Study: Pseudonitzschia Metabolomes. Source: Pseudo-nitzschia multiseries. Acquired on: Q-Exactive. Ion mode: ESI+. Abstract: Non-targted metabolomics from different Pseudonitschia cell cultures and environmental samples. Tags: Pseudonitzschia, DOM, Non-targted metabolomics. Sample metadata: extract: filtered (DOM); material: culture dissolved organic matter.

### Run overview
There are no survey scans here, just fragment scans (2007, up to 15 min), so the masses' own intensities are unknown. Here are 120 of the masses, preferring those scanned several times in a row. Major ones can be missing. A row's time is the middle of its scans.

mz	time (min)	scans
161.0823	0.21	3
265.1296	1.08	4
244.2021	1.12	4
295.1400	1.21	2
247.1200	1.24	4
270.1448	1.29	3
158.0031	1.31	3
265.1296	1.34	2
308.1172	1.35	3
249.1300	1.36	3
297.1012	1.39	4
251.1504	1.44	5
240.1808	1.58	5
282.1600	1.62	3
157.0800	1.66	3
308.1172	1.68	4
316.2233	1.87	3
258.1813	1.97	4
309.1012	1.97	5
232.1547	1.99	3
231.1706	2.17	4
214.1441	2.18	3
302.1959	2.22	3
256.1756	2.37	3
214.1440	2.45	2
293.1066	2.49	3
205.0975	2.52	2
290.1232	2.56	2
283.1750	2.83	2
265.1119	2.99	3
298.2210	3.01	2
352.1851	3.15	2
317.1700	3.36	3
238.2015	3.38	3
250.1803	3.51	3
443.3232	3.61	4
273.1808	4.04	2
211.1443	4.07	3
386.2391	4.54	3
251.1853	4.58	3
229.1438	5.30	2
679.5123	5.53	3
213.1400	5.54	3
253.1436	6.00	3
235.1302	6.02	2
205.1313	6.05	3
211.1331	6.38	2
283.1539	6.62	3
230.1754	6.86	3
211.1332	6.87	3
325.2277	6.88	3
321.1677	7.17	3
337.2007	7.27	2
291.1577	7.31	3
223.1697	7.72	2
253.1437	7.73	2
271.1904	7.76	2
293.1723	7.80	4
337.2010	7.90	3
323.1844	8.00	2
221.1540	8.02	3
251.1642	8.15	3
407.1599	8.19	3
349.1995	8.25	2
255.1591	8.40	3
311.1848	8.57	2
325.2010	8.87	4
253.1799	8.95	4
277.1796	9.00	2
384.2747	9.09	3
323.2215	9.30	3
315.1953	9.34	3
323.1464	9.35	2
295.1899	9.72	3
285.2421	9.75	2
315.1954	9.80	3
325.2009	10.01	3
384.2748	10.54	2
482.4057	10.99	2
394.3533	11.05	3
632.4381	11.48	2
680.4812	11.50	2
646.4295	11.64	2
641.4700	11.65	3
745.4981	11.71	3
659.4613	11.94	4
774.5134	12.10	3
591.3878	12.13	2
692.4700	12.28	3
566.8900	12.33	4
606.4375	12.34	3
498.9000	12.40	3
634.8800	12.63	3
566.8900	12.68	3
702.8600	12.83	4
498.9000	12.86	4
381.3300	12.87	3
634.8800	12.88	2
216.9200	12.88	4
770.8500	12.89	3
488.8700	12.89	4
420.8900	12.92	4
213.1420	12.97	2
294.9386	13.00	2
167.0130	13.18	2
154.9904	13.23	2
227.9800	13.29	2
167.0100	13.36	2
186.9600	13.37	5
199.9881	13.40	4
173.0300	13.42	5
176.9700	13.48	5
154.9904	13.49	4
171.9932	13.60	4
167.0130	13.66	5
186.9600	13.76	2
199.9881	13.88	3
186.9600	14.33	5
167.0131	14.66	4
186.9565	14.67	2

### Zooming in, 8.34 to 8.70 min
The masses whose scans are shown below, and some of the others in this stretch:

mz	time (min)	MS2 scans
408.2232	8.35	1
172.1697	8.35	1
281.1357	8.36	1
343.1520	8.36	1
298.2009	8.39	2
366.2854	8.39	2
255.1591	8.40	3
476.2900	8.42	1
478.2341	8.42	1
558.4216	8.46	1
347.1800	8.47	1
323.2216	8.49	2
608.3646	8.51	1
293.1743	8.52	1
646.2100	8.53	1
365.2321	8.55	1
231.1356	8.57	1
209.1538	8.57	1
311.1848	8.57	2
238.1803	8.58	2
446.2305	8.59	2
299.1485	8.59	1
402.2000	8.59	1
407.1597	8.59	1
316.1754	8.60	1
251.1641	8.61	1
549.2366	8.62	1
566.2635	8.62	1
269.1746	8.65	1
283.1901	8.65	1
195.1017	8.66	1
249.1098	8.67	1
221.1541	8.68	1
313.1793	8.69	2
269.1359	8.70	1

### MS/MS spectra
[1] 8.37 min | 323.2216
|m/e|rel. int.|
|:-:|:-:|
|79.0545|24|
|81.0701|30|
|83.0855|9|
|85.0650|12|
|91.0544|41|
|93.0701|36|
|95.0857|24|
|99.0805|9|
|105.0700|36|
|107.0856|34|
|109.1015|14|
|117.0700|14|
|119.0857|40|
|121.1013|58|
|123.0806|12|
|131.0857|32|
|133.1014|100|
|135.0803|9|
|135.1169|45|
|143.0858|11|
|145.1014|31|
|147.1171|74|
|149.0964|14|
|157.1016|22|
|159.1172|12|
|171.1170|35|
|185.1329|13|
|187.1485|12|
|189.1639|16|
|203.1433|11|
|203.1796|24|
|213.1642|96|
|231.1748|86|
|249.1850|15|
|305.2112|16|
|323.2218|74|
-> Composition C19H31O4+; not identified further.

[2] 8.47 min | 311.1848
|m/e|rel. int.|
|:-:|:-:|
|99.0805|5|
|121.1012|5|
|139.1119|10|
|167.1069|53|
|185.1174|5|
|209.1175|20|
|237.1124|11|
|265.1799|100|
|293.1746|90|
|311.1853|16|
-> Mass differences fit H2O to 293.1746, CH2O2 to 265.1799. Tentative composition C17H27O5+. A better scan would help confirm this.

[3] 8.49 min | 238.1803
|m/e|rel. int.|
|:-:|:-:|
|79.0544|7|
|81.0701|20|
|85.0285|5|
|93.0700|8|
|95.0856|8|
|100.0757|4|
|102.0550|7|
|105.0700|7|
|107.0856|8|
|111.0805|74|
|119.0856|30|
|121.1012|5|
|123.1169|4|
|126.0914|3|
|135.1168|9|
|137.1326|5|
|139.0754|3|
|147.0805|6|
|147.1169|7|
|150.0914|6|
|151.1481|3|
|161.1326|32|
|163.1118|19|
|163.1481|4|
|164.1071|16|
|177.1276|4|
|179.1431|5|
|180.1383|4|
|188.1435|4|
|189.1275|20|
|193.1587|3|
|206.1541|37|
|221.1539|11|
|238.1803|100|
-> Composition C14H24NO2+; not identified further.

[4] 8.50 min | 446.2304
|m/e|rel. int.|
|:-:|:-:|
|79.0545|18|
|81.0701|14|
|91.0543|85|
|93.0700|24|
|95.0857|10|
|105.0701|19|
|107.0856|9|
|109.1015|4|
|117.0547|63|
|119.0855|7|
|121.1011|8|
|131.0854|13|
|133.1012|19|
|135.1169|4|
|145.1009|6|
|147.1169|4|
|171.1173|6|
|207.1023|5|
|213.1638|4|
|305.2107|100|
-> lysophosphatidylethanolamine; LPE 16:4; C21H36NO7P; [M+H]+.

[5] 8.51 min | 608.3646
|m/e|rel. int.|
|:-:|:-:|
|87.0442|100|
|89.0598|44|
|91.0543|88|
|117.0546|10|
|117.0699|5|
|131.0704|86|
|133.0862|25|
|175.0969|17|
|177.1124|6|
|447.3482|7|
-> Fragments with one fitting formula: 133.0862 C6H13O3+, 131.0704 C6H11O3+, 91.0543 C7H7+, 89.0598 C4H9O2+, 87.0442 C4H7O2+. Often a marker: 133.0862 (polyethylene glycol unit), 91.0543 (benzyl or tropylium), 89.0598 (polyethylene glycol unit); isomers are possible. Ranked ion formulas (unconfirmed): C29H54NO12+ 0.78. Top candidate: [M+NH4]+ of C29H50O12.

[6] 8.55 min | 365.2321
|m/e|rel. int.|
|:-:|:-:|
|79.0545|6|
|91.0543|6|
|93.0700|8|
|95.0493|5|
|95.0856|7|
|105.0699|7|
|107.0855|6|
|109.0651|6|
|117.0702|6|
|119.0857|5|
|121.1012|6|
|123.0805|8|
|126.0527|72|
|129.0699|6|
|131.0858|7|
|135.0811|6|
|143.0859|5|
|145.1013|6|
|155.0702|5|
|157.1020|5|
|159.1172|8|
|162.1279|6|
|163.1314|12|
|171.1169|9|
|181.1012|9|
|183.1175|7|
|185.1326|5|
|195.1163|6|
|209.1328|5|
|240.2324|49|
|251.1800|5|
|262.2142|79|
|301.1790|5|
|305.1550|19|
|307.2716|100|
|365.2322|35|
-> Fragments with one fitting formula: 171.1169 C13H15+, 159.1172 C12H15+, 123.0805 C8H11O+, 95.0856 C7H11+, 93.0700 C7H9+.

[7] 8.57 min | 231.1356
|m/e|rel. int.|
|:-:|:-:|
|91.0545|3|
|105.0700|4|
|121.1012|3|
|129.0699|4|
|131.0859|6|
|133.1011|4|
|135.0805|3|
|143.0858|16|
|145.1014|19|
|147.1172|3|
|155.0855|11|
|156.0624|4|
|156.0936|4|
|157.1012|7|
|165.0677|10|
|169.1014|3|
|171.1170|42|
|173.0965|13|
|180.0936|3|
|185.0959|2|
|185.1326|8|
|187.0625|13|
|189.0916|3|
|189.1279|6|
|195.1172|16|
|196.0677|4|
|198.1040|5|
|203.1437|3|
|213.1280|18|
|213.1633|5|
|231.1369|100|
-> Composition C13H20NaO2+; not identified further. Another ion of the same compound would help confirm this.

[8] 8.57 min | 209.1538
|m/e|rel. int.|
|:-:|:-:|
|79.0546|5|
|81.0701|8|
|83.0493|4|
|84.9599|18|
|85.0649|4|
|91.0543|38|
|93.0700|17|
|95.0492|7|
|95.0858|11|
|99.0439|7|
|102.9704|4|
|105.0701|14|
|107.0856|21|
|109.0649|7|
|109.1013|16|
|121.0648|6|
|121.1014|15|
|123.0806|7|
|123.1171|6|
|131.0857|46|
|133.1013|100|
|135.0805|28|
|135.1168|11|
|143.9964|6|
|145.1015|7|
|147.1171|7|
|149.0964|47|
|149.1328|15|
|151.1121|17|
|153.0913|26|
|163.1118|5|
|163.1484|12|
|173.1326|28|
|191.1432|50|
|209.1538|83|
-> Composition C13H21O2+; not identified further.

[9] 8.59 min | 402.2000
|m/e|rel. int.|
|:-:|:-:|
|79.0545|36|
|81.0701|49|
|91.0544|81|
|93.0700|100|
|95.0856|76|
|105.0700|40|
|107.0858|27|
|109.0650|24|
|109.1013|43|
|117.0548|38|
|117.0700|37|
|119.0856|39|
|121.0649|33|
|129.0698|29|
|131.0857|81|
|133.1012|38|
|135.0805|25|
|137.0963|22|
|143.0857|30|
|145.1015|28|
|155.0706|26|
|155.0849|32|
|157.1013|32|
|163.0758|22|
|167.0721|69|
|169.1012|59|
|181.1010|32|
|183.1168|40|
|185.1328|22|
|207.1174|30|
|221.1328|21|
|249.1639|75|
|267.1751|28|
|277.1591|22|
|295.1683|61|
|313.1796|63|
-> Fragments with one fitting formula: 169.1012 C13H13+, 131.0857 C10H11+, 95.0856 C7H11+, 93.0700 C7H9+, 91.0544 C7H7+. Often a marker: 91.0544 (benzyl or tropylium); isomers are possible.

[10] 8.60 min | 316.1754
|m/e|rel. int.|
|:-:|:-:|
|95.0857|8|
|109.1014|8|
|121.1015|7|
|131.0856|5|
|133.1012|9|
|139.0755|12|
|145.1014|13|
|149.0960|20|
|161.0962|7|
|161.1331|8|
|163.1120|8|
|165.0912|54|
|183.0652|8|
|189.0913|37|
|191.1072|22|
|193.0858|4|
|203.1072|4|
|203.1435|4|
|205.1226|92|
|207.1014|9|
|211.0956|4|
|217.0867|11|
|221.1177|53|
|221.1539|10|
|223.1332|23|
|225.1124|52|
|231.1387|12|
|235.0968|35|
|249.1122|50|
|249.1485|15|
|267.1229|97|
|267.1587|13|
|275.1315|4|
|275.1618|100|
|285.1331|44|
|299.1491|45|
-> Mass differences fit NH3 to 299.1491, CH5N to 285.1331, C3H9NO2 to 225.1124. C15H26NO6+; most likely C15H22O6 as [M+NH4]+. No structure assigned.

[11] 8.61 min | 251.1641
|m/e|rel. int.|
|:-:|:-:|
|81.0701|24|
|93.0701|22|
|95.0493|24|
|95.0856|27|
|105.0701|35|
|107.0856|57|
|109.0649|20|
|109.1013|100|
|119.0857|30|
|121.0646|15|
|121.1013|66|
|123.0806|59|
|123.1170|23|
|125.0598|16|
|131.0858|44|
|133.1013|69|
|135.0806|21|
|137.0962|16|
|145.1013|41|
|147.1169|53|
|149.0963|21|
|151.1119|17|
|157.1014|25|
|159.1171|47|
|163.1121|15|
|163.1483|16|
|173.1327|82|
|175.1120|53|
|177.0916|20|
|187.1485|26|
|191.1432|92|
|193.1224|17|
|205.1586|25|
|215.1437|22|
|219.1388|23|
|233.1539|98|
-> [M+H]+ of C15H22O3. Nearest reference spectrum 3a-hydroxy-3,5a,9-trimethyl-2H,3H,3aH,4H,5H,5aH,6H,7H,8H,9bH-naphtho[1,2-b]furan-2-one, CC1=C2C3OC(=O)C(C)C3(O)CCC2(C)CCC1; the fit is partial, so an isomer is as likely. Class: Lipids and lipid-like molecules / Prenol lipids.

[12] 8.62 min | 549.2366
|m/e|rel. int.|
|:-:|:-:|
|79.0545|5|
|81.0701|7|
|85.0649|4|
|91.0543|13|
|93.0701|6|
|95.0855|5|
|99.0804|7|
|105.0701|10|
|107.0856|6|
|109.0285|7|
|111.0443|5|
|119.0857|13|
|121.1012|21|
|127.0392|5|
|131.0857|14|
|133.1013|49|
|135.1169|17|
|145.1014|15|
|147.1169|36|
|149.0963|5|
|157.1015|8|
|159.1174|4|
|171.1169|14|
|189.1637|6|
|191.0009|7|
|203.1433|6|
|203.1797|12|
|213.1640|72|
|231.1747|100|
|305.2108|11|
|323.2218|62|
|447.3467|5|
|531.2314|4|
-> Tentatively the lipid SQMG 16:4 (C25H40O11S, [M+H]+).

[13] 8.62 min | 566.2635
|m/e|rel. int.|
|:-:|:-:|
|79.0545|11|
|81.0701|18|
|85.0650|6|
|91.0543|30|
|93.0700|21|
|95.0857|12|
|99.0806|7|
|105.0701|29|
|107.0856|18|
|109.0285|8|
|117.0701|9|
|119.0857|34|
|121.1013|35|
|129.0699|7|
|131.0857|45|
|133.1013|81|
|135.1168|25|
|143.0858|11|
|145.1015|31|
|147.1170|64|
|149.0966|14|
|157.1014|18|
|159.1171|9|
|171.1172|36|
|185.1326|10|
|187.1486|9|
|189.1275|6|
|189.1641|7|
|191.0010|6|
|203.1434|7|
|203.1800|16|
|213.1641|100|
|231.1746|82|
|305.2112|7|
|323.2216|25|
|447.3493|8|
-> Elutes with scan 12, and the two masses fit one molecule, C25H40O11S, as [M+H]+ there and [M+NH4]+ here. Tentatively the lipid SQMG 16:4 (C25H40O11S, [M+NH4]+).

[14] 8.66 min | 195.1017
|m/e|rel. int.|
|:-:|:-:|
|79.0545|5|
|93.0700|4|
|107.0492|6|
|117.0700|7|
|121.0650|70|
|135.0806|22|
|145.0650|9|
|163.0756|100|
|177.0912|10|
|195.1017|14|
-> Level 3: related to the [M+H]+ ion of Methyl jasmonate, CCC=CCC1C(=O)CCC1CC(=O)OC, with -C2H6 (-30.0470 Da). Likely C11H14O3, observed as [M+H]+. The scaffold is a hypothesis.

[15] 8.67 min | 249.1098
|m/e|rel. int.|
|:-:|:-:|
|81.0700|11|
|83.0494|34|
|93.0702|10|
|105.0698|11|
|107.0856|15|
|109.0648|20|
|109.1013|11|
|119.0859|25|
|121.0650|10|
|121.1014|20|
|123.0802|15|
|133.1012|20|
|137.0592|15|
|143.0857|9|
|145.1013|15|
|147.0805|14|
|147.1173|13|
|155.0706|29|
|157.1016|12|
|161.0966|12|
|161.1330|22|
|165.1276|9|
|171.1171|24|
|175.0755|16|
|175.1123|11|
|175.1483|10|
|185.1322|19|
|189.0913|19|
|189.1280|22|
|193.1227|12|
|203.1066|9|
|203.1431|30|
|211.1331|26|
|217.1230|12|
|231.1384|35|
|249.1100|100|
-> C12H18NaO4+; most likely C12H18O4 as [M+Na]+. No structure assigned. Another ion of the same compound would help confirm this.

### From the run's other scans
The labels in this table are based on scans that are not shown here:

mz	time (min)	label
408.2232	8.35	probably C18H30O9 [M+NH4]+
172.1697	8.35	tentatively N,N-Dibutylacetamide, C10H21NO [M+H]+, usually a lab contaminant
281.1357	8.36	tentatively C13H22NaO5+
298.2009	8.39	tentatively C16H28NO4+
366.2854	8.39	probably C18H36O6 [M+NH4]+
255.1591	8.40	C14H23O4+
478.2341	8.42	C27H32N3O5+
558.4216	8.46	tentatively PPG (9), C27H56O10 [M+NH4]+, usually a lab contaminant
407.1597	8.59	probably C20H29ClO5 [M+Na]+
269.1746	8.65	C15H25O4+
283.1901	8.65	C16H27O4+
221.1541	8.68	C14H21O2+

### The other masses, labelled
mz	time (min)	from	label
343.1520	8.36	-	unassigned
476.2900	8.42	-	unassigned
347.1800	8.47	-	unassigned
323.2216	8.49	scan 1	C19H31O4+
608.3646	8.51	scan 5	unassigned
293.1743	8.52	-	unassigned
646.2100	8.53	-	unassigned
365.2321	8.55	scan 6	unassigned
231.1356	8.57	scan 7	probably C13H20NaO2+
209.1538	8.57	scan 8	C13H21O2+
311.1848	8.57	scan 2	tentatively C17H27O5+
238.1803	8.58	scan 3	C14H24NO2+
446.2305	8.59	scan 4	LPE 16:4, C21H36NO7P [M+H]+
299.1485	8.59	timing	probably [M+H]+ of the molecule that gives 316.1754 (C15H22O6)
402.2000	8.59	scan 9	unassigned
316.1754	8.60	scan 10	probably C15H22O6 [M+NH4]+
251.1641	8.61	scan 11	tentatively 3a-hydroxy-3,5a,9-trimethyl-2H,3H,3aH,4H,5H,5aH,6H,7H,8H,9bH-naphtho[1,2-b]furan-2-one or an isomer, C15H22O3 [M+H]+
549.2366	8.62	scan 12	tentatively SQMG 16:4, C25H40O11S [M+H]+
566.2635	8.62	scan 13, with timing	probably [M+NH4]+ of the molecule that gives 549.2366 (tentatively SQMG 16:4)
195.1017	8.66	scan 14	probably C11H14O3 [M+H]+
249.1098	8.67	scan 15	probably C12H18O4 [M+Na]+
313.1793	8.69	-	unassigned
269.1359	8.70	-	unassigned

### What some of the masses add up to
- At 8.60 min, 2 masses probably come from one molecule, C15H22O6: 316.1754 [M+NH4]+ and 299.1485 [M+H]+.
- At 8.62 min, 2 masses probably come from one molecule, tentatively SQMG 16:4 (C25H40O11S): 549.2366 [M+H]+ and 566.2635 [M+NH4]+.